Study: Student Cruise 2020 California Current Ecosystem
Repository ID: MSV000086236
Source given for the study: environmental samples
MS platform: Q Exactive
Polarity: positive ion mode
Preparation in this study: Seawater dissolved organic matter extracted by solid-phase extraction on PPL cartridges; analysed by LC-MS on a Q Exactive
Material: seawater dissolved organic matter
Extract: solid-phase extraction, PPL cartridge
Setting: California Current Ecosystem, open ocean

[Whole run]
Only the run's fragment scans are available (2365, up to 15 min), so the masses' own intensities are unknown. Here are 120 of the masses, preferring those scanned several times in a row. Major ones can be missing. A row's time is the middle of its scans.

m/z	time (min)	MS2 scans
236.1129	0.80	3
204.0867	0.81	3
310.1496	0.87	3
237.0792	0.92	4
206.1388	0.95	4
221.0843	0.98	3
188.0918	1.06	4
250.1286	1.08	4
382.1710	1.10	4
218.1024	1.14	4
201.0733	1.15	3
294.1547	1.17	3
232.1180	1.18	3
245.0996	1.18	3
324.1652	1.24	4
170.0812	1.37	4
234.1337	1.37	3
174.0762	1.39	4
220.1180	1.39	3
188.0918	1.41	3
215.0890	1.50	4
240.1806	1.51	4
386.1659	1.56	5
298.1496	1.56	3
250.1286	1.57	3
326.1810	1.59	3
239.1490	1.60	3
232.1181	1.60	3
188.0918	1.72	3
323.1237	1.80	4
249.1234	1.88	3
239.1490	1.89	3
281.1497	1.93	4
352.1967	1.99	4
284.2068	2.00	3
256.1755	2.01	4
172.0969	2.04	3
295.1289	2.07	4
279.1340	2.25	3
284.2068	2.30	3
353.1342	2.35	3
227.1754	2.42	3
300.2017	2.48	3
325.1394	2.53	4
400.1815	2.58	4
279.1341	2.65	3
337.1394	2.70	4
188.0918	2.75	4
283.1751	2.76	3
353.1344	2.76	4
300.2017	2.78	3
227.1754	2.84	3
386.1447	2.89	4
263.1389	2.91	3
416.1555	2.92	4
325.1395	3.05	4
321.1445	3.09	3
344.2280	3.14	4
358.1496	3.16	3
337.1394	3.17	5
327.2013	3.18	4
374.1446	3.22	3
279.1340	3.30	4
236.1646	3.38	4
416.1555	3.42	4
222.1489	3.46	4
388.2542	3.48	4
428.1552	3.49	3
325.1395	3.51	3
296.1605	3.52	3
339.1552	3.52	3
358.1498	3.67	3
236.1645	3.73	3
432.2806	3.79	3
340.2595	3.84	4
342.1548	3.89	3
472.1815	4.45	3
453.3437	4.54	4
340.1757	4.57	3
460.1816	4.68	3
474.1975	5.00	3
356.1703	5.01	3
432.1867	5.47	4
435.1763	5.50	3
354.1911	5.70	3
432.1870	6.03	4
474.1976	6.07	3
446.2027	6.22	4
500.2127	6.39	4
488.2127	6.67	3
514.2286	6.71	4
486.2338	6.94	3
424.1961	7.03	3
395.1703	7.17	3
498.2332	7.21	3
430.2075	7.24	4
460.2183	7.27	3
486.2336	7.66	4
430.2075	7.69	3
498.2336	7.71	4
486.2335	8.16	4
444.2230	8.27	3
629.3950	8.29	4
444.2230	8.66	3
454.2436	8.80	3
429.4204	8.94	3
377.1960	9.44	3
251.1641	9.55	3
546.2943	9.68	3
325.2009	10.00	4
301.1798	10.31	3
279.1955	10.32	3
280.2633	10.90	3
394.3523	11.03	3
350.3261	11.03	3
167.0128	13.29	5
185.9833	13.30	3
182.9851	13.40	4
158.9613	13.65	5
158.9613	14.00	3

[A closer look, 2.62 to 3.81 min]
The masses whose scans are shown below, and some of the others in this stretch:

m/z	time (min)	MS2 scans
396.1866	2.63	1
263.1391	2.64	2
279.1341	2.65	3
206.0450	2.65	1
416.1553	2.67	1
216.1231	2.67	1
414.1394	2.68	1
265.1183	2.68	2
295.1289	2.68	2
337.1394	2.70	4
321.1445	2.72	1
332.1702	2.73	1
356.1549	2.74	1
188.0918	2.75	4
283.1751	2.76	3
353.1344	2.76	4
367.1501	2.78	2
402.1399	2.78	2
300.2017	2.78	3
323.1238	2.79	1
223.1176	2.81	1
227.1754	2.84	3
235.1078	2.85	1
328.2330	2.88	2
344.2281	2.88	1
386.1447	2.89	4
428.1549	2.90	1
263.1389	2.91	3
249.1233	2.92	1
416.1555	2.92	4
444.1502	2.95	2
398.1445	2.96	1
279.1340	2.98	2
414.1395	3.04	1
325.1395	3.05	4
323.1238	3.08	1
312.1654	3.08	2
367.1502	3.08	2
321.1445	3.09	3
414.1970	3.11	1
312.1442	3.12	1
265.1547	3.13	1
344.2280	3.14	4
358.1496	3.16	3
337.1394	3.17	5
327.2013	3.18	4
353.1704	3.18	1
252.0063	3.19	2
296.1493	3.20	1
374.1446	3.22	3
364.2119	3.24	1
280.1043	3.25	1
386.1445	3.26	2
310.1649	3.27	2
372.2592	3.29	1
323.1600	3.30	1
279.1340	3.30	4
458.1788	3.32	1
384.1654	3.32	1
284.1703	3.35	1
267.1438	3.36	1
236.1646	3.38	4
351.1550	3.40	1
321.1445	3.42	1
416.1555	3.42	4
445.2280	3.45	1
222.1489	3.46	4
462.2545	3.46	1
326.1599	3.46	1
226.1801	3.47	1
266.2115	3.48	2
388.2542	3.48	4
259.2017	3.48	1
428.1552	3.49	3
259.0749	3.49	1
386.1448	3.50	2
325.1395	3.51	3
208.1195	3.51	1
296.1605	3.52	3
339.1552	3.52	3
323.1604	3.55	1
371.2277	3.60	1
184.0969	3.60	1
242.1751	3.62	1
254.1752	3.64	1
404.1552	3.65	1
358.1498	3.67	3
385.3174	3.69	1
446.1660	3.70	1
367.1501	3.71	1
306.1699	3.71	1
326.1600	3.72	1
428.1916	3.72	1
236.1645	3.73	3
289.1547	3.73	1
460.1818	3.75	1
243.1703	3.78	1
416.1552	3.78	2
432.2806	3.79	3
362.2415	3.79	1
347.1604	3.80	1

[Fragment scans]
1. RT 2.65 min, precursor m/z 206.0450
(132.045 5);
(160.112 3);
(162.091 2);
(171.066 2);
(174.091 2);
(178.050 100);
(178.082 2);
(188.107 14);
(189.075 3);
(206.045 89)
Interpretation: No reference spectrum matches. Candidate ion formulas, none certain: C10H8NO4+ 0.91. If right, neutral C10H7NO4, [M+H]+. Under C10H8NO4+: peaks explained: 178.050 C9H8NO3+, 132.045 C8H6NO+. Precursor loses CO to 178.050.

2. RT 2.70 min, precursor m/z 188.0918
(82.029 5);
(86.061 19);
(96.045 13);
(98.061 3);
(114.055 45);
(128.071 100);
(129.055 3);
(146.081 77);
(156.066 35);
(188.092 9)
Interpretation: Likely formula C8H13NO4 ([M+H]+, ion C8H14NO4+).
Peak formulas, by exact mass: 82.029: C4H4NO+; 86.061: C4H8NO+; 96.045: C5H6NO+; 114.055: C5H8NO2+; 128.071: C6H10NO2+; 146.081: C6H12NO3+; 156.066: C7H10NO3+; 188.092: precursor
Structure candidates for C8H13NO4 [M+H]+, most likely first: methyl (2S,4R)-1-acetyl-4-hydroxypyrrolidine-2-carboxylate, COC(=O)C1CC(O)CN1C(C)=O (0.09); methyl (Z)-2-acetamido-4-methoxybut-2-enoate, COCC=C(NC(C)=O)C(=O)OC (0.06); none of these (0.85)

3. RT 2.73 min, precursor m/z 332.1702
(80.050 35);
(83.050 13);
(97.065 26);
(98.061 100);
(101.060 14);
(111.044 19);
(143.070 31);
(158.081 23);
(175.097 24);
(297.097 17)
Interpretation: Composition C15H26NO7+; not identified further.
Peak formulas, by exact mass: 80.050: C5H6N+; 83.050: C5H7O+; 97.065: C6H9O+; 98.061: C5H8NO+; 101.060: C5H9O2+; 111.044: C6H7O2+; 143.070: C7H11O3+; 158.081: C7H12NO3+; 175.097: C8H15O4+

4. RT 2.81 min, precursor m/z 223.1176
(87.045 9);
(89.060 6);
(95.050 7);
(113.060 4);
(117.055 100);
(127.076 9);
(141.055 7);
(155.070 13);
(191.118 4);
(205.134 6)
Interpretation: Likely formula C9H18O6 ([M+H]+, ion C9H19O6+).
Peak formulas, by exact mass: 87.045: C4H7O2+; 89.060: C4H9O2+; 95.050: C6H7O+; 117.055: C5H9O3+; 127.076: C7H11O2+; 141.055: C7H9O3+; 155.070: C8H11O3+

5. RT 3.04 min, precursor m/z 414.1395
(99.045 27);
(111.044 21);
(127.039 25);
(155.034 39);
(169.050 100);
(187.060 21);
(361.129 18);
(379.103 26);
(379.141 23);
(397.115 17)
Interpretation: Likely formula C18H20O10 ([M+NH4]+, ion C18H24NO10+).
Peak formulas, by exact mass: 99.045: C5H7O2+; 111.044: C6H7O2+; 127.039: C6H7O3+; 155.034: C7H7O4+; 169.050: C8H9O4+; 187.060: C8H11O5+; 379.103: C18H19O9+; 397.115: C18H21O10+

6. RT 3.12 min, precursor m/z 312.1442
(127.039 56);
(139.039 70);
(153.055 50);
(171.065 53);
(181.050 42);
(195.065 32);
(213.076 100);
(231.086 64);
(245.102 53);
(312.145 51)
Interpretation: Likely formula C15H21NO6 ([M+H]+, ion C15H22NO6+). Class: Carboxylic acids and derivatives.
Peak formulas, by exact mass: 127.039: C6H7O3+; 139.039: C7H7O3+; 153.055: C8H9O3+; 171.065: C8H11O4+; 181.050: C9H9O4+; 195.065: C10H11O4+; 213.076: C10H13O5+; 231.086: C10H15O6+; 245.102: C11H17O6+; 312.145: precursor

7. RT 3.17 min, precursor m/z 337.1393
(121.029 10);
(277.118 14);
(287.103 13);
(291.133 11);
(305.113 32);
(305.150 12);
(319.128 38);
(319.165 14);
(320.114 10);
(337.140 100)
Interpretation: Ion formula probably C16H21N2O6+.
Peak formulas, by exact mass: 121.029: C7H5O2+; 277.118: C14H17N2O4+; 287.103: C15H15N2O4+; 305.113: C15H17N2O5+; 320.114: C16H18NO6+; 337.140: precursor

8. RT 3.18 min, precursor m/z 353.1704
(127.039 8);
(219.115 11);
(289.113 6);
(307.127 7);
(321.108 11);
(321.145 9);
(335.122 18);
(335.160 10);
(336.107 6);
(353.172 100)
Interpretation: Ion formula probably C17H25N2O6+. This ion alone may not settle the call.

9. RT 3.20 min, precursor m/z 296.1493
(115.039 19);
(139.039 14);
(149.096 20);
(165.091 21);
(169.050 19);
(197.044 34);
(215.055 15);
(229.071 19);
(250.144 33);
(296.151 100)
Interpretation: Likely formula C15H21NO5 ([M+H]+, ion C15H22NO5+).
Peak formulas, by exact mass: 115.039: C5H7O3+; 139.039: C7H7O3+; 149.096: C10H13O+; 165.091: C10H13O2+; 169.050: C8H9O4+; 197.044: C9H9O5+; 250.144: C14H20NO3+; 296.151: precursor

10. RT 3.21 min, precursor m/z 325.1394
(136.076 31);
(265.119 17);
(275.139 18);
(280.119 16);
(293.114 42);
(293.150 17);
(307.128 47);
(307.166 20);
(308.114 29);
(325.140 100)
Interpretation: Composition C15H21N2O6+; not identified further.
Peak formulas, by exact mass: 136.076: C8H10NO+; 265.119: C13H17N2O4+; 280.119: C14H18NO5+; 293.114: C14H17N2O5+; 308.114: C15H18NO6+; 325.140: precursor

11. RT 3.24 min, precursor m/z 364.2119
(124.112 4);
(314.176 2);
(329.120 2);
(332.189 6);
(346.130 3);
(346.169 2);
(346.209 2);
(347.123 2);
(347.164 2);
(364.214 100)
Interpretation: Likely formula C20H29NO5 ([M+H]+, ion C20H30NO5+).

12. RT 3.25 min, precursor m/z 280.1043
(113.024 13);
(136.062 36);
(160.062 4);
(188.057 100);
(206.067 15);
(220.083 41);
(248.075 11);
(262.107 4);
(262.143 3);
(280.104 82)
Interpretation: Likely formula C11H13N5O4 ([M+H]+, ion C11H14N5O4+). Class: Carboxylic acids and derivatives.
Peak formulas, by exact mass: 113.024: C5H5O3+; 136.062: C5H6N5+; 160.062: C7H6N5+; 188.057: C8H6N5O+; 206.067: C8H8N5O2+; 280.104: precursor
Structure candidates for C11H13N5O4 [M+H]+, most likely first: COC(=O)CC(Nc1ncnc2nc[nH]c12)C(=O)OC (in silico) (0.17); none of these (0.83)

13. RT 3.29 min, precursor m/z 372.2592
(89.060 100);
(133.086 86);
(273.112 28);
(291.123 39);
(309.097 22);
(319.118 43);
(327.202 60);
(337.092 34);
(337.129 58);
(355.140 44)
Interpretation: Composition C16H38NO8+; not identified further. A better scan would help confirm this. Some main peaks are unassigned, so the spectrum may be mixed.

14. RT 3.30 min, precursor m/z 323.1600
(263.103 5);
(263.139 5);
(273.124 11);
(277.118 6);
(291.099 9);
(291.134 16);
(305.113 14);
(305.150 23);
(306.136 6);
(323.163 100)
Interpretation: Ion formula probably C16H23N2O5+.
Peak formulas, by exact mass: 263.103: C13H15N2O4+; 263.139: C14H19N2O3+; 273.124: C15H17N2O3+; 291.134: C15H19N2O4+; 305.150: C16H21N2O4+; 323.163: precursor

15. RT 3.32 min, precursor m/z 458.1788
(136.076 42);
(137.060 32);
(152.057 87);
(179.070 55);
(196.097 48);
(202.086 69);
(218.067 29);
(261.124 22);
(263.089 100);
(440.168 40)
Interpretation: Likely formula C20H23N7O6 ([M+H]+, ion C20H24N7O6+). Class: Carboxylic acids and derivatives.
Peak formulas, by exact mass: 136.076: C8H10NO+; 137.060: C8H9O2+; 179.070: C10H11O3+; 196.097: C10H14NO3+; 202.086: C12H12NO2+; 261.124: C14H17N2O3+; 263.089: C10H11N6O3+

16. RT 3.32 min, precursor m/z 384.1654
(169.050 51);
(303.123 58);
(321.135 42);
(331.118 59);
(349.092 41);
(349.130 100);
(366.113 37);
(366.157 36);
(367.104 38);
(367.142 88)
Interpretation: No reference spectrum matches. No confident formula. Precursor loses H2O to 366.157, H2O + NH3 to 349.130.

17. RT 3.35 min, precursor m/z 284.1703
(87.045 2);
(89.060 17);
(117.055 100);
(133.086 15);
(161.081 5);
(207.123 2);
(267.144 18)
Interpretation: Tentatively COC(=O)COCCOCCOCCOCCO (C11H22O7, [M+NH4]+).
Peak formulas, by exact mass: 89.060: C4H9O2+; 117.055: C5H9O3+; 133.086: C6H13O3+; 267.144: C11H23O7+
Structure candidates for C11H22O7 [M+NH4]+, most likely first: COC(=O)COCCOCCOCCOCCO (0.69); none of these (0.31)

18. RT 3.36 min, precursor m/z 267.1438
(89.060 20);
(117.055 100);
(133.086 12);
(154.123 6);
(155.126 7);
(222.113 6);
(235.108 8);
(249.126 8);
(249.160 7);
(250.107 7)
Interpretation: Comes out with scan 17, and together they fit one molecule, C11H22O7, as [M+NH4]+ there and [M+H]+ here. So this ion is probably C11H23O7+.
Peak formulas, by exact mass: 89.060: C4H9O2+; 117.055: C5H9O3+; 133.086: C6H13O3+
Structure candidates for C11H22O7 [M+H]+, most likely first: COC(=O)COCCOCCOCCOCCO (0.22); none of these (0.78)

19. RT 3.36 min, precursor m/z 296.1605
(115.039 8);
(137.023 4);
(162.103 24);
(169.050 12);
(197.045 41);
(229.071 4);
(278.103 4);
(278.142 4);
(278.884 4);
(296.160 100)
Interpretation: Ion formula probably C14H22N3O4+. This ion alone may not settle the call.
Peak formulas, by exact mass: 115.039: C5H7O3+; 137.023: C7H5O3+; 162.103: C9H12N3+; 169.050: C8H9O4+; 197.045: C7H7N3O4+•; 296.160: precursor

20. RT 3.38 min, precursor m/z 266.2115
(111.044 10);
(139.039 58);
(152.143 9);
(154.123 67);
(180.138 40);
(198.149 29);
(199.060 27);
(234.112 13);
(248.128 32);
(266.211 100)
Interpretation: Ion formula probably C16H28NO2+.
Peak formulas, by exact mass: 111.044: C6H7O2+; 152.143: C10H18N+; 154.123: C9H16NO+; 180.138: C11H18NO+; 198.149: C11H20NO2+; 266.211: precursor

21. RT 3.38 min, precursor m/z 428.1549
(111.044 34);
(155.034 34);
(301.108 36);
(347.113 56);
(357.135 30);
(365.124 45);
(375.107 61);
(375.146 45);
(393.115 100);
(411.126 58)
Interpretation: Likely formula C19H22O10 ([M+NH4]+, ion C19H26NO10+).
Peak formulas, by exact mass: 111.044: C6H7O2+; 155.034: C7H7O4+; 301.108: C17H17O5+; 347.113: C18H19O7+; 365.124: C18H21O8+

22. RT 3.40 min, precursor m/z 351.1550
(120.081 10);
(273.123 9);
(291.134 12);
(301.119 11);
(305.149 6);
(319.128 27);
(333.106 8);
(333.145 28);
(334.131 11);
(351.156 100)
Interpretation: Ion formula probably C17H23N2O6+. A better scan would help confirm this.

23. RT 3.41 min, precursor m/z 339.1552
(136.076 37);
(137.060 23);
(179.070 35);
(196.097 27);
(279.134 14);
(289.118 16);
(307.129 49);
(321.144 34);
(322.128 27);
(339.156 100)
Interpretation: Likely formula C16H22N2O6 ([M+H]+, ion C16H23N2O6+).
Peak formulas, by exact mass: 136.076: C8H10NO+; 137.060: C8H9O2+; 179.070: C10H11O3+; 196.097: C10H14NO3+; 279.134: C14H19N2O4+; 289.118: C15H17N2O4+; 307.129: C15H19N2O5+; 339.156: precursor

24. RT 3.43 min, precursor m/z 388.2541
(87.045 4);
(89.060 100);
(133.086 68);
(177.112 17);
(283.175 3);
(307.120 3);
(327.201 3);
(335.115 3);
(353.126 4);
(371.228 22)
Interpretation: Likely Octaethylene glycol, OCCOCCOCCOCCOCCOCCOCCOCCO (C16H34O9, [M+NH4]+). Class: Organooxygen compounds.
Peak formulas, by exact mass: 87.045: C4H7O2+; 89.060: C4H9O2+; 133.086: C6H13O3+; 177.112: C8H17O4+
Structure candidates for C16H34O9 [M+NH4]+, most likely first: Octaethylene glycol, OCCOCCOCCOCCOCCOCCOCCOCCO (0.90); none of these (0.10)

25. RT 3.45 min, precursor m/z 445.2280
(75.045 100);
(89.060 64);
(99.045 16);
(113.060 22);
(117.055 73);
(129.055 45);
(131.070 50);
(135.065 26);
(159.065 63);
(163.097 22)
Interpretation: Likely formula C18H36O12 ([M+H]+, ion C18H37O12+).
Peak formulas, by exact mass: 75.045: C3H7O2+; 89.060: C4H9O2+; 99.045: C5H7O2+; 113.060: C6H9O2+; 117.055: C5H9O3+; 129.055: C6H9O3+; 131.070: C6H11O3+; 135.065: C5H11O4+; 159.065: C7H11O4+; 163.097: C7H15O4+

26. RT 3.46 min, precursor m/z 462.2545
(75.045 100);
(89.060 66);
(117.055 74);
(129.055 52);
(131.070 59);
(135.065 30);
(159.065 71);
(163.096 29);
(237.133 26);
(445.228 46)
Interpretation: Elutes with scan 25, and together they fit one molecule, C18H36O12, as [M+H]+ there and [M+NH4]+ here. So this ion is probably C18H40NO12+.
Peak formulas, by exact mass: 75.045: C3H7O2+; 89.060: C4H9O2+; 117.055: C5H9O3+; 129.055: C6H9O3+; 131.070: C6H11O3+; 135.065: C5H11O4+; 159.065: C7H11O4+; 163.096: C7H15O4+; 237.133: C10H21O6+

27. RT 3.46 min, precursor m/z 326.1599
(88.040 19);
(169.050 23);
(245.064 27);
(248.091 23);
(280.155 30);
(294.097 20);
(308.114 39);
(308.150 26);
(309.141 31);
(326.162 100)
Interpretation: Likely formula C16H23NO6 ([M+H]+, ion C16H24NO6+).
Peak formulas, by exact mass: 88.040: C3H6NO2+; 169.050: C8H9O4+; 280.155: C15H22NO4+; 308.150: C16H22NO5+; 326.162: precursor

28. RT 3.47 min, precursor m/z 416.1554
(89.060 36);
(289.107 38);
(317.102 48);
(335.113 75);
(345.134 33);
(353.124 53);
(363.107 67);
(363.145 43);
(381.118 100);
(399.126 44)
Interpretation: Likely formula C18H22O10 ([M+NH4]+, ion C18H26NO10+).
Peak formulas, by exact mass: 89.060: C4H9O2+; 289.107: C16H17O5+; 317.102: C17H17O6+; 335.113: C17H19O7+; 353.124: C17H21O8+

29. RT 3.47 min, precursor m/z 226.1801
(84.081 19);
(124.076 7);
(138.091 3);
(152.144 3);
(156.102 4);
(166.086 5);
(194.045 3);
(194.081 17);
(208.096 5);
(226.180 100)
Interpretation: Likely formula C13H23NO2 ([M+H]+, ion C13H24NO2+). A better scan would help confirm this.
Peak formulas, by exact mass: 84.081: C5H10N+; 124.076: C7H10NO+; 138.091: C8H12NO+; 152.144: C10H18N+; 156.102: C8H14NO2+; 226.180: precursor

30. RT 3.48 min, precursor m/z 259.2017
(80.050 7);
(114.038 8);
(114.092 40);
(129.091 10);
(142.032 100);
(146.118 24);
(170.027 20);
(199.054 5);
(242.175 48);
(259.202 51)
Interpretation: Likely formula C13H26N2O3 ([M+H]+, ion C13H27N2O3+).
Peak formulas, by exact mass: 80.050: C5H6N+; 114.092: C6H12NO+; 129.091: C7H13O2+; 146.118: C7H16NO2+; 242.175: C13H24NO3+; 259.202: precursor
Structure candidates for C13H26N2O3 [M+H]+, most likely first: methyl 6-(6-aminohexanoylamino)hexanoate, COC(=O)CCCCCNC(=O)CCCCCN (in silico) (0.12); none of these (0.88)

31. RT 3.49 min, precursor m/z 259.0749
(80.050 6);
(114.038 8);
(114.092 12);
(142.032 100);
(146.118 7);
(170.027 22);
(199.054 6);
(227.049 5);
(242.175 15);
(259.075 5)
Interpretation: Likely formula C10H14N2O4S ([M+H]+, ion C10H15N2O4S+).
Peak formulas, by exact mass: 80.050: C5H6N+; 114.038: C5H8NS+; 114.092: C6H12NO+; 142.032: C6H8NOS+; 170.027: C7H8NO2S+; 199.054: C8H11N2O2S+; 227.049: C9H11N2O3S+; 259.075: precursor

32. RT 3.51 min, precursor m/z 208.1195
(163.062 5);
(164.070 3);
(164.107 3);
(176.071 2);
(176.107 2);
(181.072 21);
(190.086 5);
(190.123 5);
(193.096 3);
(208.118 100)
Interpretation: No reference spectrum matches. No confident formula. Precursor loses C2H7N to 163.062. By mass alone: 163.062 C7H7N4O+.

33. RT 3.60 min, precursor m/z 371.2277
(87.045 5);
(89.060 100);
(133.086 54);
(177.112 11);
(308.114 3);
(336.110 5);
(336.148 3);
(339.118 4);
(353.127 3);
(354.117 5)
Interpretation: Tentatively Octaethylene glycol, OCCOCCOCCOCCOCCOCCOCCOCCO (C16H34O9, [M+H]+).
Peak formulas, by exact mass: 87.045: C4H7O2+; 89.060: C4H9O2+; 133.086: C6H13O3+; 177.112: C8H17O4+
Structure candidates for C16H34O9 [M+H]+, most likely first: Octaethylene glycol, OCCOCCOCCOCCOCCOCCOCCOCCO (0.65); none of these (0.35)

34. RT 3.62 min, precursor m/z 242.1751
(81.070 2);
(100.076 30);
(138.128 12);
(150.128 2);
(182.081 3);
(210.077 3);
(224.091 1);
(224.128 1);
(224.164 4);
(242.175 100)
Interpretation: Likely formula C13H23NO3 ([M+H]+, ion C13H24NO3+).
Peak formulas, by exact mass: 81.070: C6H9+; 100.076: C5H10NO+; 138.128: C9H16N+; 150.128: C10H16N+; 242.175: precursor

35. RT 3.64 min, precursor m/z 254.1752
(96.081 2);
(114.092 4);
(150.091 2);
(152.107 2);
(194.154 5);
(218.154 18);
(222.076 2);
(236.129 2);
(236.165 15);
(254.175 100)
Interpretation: Likely formula C14H23NO3 ([M+H]+, ion C14H24NO3+).
Peak formulas, by exact mass: 96.081: C6H10N+; 114.092: C6H12NO+; 150.091: C9H12NO+; 152.107: C9H14NO+; 194.154: C12H20NO+; 218.154: C14H20NO+; 236.165: C14H22NO2+; 254.175: precursor

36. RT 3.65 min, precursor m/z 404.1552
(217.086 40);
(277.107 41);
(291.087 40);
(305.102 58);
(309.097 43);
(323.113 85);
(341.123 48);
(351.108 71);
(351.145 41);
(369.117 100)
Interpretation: Likely formula C17H22O10 ([M+NH4]+, ion C17H26NO10+).
Peak formulas, by exact mass: 217.086: C13H13O3+; 277.107: C15H17O5+; 291.087: C15H15O6+; 305.102: C16H17O6+; 309.097: C15H17O7+; 323.113: C16H19O7+; 341.123: C16H21O8+; 351.108: C17H19O8+

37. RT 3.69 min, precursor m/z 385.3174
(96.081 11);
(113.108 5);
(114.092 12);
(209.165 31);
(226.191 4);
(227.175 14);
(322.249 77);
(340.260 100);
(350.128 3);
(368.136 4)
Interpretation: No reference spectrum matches. No confident formula. Precursor loses C2H7N to 340.260. By mass alone: 114.092 C6H12NO+, 96.081 C6H10N+.

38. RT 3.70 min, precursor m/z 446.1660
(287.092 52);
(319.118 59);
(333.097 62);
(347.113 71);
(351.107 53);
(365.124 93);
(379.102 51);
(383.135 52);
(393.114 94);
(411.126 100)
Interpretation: Ion formula probably C19H28NO11+.
Peak formulas, by exact mass: 287.092: C16H15O5+; 319.118: C17H19O6+; 333.097: C17H17O7+; 365.124: C18H21O8+; 383.135: C18H23O9+

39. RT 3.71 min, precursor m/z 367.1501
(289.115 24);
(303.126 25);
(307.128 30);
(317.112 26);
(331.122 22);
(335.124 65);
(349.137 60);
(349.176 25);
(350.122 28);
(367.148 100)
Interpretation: Ion formula probably C17H23N2O7+. The call may need more than this one scan.

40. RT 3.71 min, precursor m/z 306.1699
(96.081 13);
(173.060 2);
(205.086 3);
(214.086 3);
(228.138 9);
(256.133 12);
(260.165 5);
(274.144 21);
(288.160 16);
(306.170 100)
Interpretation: Likely formula C17H23NO4 ([M+H]+, ion C17H24NO4+).
Peak formulas, by exact mass: 96.081: C6H10N+; 173.060: C11H9O2+; 205.086: C12H13O3+; 228.138: C15H18NO+; 256.133: C16H18NO2+; 260.165: C16H22NO2+; 274.144: C16H20NO3+; 288.160: C17H22NO3+; 306.170: precursor

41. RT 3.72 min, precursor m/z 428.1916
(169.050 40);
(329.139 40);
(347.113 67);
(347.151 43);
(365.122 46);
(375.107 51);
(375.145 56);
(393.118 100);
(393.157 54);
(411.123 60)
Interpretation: Likely formula C20H26O9 ([M+NH4]+, ion C20H30NO9+).
Peak formulas, by exact mass: 169.050: C8H9O4+; 329.139: C19H21O5+; 347.113: C18H19O7+; 347.151: C19H23O6+; 375.145: C20H23O7+

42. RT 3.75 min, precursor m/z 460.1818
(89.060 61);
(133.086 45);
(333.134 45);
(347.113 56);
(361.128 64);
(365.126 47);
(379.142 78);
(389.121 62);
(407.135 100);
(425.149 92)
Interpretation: Composition C20H30NO11+; not identified further.

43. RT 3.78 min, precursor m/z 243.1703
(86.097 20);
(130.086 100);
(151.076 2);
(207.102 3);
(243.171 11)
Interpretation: Likely formula C12H22N2O3 ([M+H]+, ion C12H23N2O3+). Class: Carboxylic acids and derivatives.
Peak formulas, by exact mass: 86.097: C5H12N+; 130.086: C6H12NO2+; 243.171: precursor

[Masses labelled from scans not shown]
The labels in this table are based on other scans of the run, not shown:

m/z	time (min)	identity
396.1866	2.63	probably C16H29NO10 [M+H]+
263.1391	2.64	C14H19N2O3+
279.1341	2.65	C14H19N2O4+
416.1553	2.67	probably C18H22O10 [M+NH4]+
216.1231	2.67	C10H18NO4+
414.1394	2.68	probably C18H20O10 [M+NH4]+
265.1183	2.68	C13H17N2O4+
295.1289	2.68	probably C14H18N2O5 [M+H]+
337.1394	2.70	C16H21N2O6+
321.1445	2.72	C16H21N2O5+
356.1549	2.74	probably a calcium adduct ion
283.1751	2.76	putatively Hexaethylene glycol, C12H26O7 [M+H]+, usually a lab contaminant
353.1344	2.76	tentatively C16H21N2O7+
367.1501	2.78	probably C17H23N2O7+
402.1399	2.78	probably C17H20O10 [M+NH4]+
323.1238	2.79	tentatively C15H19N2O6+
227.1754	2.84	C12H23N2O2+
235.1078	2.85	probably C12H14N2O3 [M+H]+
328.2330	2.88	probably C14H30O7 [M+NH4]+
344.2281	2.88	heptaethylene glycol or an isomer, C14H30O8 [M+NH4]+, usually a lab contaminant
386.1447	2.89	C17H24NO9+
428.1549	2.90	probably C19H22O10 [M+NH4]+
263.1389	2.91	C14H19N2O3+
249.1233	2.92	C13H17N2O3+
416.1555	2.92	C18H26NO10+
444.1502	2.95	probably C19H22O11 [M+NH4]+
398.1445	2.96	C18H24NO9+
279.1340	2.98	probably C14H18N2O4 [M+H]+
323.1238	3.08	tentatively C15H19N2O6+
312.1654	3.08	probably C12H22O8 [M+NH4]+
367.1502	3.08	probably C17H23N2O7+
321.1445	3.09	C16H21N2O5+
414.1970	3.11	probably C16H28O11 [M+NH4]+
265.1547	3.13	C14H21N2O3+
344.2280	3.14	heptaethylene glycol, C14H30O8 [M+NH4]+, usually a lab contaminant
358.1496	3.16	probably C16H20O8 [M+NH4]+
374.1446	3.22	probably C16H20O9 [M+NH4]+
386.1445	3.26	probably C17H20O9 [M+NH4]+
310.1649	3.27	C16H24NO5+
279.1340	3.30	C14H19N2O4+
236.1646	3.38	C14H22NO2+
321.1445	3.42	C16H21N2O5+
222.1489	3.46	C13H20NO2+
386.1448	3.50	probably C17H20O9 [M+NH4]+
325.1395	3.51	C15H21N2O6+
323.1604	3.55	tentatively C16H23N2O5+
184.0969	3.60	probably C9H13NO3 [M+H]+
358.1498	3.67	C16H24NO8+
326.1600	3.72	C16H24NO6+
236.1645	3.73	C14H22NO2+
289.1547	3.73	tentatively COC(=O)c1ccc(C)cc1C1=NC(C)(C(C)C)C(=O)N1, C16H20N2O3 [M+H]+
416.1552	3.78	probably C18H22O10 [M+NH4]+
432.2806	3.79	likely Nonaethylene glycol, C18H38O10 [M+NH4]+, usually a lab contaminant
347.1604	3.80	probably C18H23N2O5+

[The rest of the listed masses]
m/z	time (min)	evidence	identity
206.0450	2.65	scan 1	unlabelled
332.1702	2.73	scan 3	C15H26NO7+
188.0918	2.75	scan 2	probably C8H13NO4 [M+H]+
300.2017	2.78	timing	probably [M+NH4]+ of the molecule that gives 283.1751 (putatively Hexaethylene glycol), usually a lab contaminant
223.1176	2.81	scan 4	probably C9H18O6 [M+H]+
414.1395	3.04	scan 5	probably C18H20O10 [M+NH4]+
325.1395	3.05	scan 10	C15H21N2O6+
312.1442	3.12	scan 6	probably C15H21NO6 [M+H]+
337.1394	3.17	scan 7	tentatively C16H21N2O6+
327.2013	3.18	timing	probably [M+H]+ of the molecule that gives 344.2280 (heptaethylene glycol), usually a lab contaminant
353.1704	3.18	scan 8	tentatively C17H25N2O6+
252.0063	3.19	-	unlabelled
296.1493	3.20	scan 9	probably C15H21NO5 [M+H]+
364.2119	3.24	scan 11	probably C20H29NO5 [M+H]+
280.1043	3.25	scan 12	probably C11H13N5O4 [M+H]+
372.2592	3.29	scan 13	probably C16H38NO8+ (the spectrum may be mixed)
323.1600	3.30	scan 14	tentatively C16H23N2O5+
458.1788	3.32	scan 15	probably C20H23N7O6 [M+H]+
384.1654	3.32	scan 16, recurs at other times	unlabelled (perhaps background, or a peak's tail)
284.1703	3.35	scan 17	tentatively COC(=O)COCCOCCOCCOCCO, C11H22O7 [M+NH4]+, usually a lab contaminant
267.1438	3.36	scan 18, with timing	probably [M+H]+ of the molecule that gives 284.1703 (tentatively COC(=O)COCCOCCOCCOCCO), usually a lab contaminant
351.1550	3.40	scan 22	tentatively C17H23N2O6+
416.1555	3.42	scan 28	probably C18H22O10 [M+NH4]+
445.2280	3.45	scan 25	probably C18H36O12 [M+H]+
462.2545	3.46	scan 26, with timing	probably [M+NH4]+ of the molecule that gives 445.2280 (C18H36O12)
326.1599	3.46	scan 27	probably C16H23NO6 [M+H]+
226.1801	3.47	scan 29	probably C13H23NO2 [M+H]+
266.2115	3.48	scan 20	tentatively C16H28NO2+
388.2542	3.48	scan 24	likely Octaethylene glycol, C16H34O9 [M+NH4]+, usually a lab contaminant
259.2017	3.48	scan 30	probably C13H26N2O3 [M+H]+
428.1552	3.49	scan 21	probably C19H22O10 [M+NH4]+
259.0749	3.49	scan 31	probably C10H14N2O4S [M+H]+
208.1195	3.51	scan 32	unlabelled
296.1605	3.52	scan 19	tentatively C14H22N3O4+
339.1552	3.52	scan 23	probably C16H22N2O6 [M+H]+
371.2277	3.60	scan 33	tentatively Octaethylene glycol, C16H34O9 [M+H]+, usually a lab contaminant
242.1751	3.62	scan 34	probably C13H23NO3 [M+H]+
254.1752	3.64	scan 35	probably C14H23NO3 [M+H]+
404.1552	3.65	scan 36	probably C17H22O10 [M+NH4]+
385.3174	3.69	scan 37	unlabelled
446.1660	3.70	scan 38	tentatively C19H28NO11+
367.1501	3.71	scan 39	tentatively C17H23N2O7+
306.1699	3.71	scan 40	probably C17H23NO4 [M+H]+
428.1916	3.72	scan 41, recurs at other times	probably C20H26O9 [M+NH4]+ (perhaps background, or a peak's tail)
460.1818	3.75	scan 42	probably C20H30NO11+
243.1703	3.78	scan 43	probably C12H22N2O3 [M+H]+
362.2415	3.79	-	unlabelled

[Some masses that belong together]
- At 2.76 min, 2 masses probably come from one molecule, putatively Hexaethylene glycol (C12H26O7), usually a lab contaminant: 283.1751 [M+H]+ and 300.2017 [M+NH4]+.
- At 3.14 min, 2 masses probably come from one molecule, heptaethylene glycol (C14H30O8), usually a lab contaminant: 344.2280 [M+NH4]+ and 327.2013 [M+H]+.
- At 3.35 min, 2 masses probably come from one molecule, tentatively COC(=O)COCCOCCOCCOCCO (C11H22O7), usually a lab contaminant: 284.1703 [M+NH4]+ and 267.1438 [M+H]+.
- At 3.45 min, 2 masses probably come from one molecule, C18H36O12: 445.2280 [M+H]+ and 462.2545 [M+NH4]+.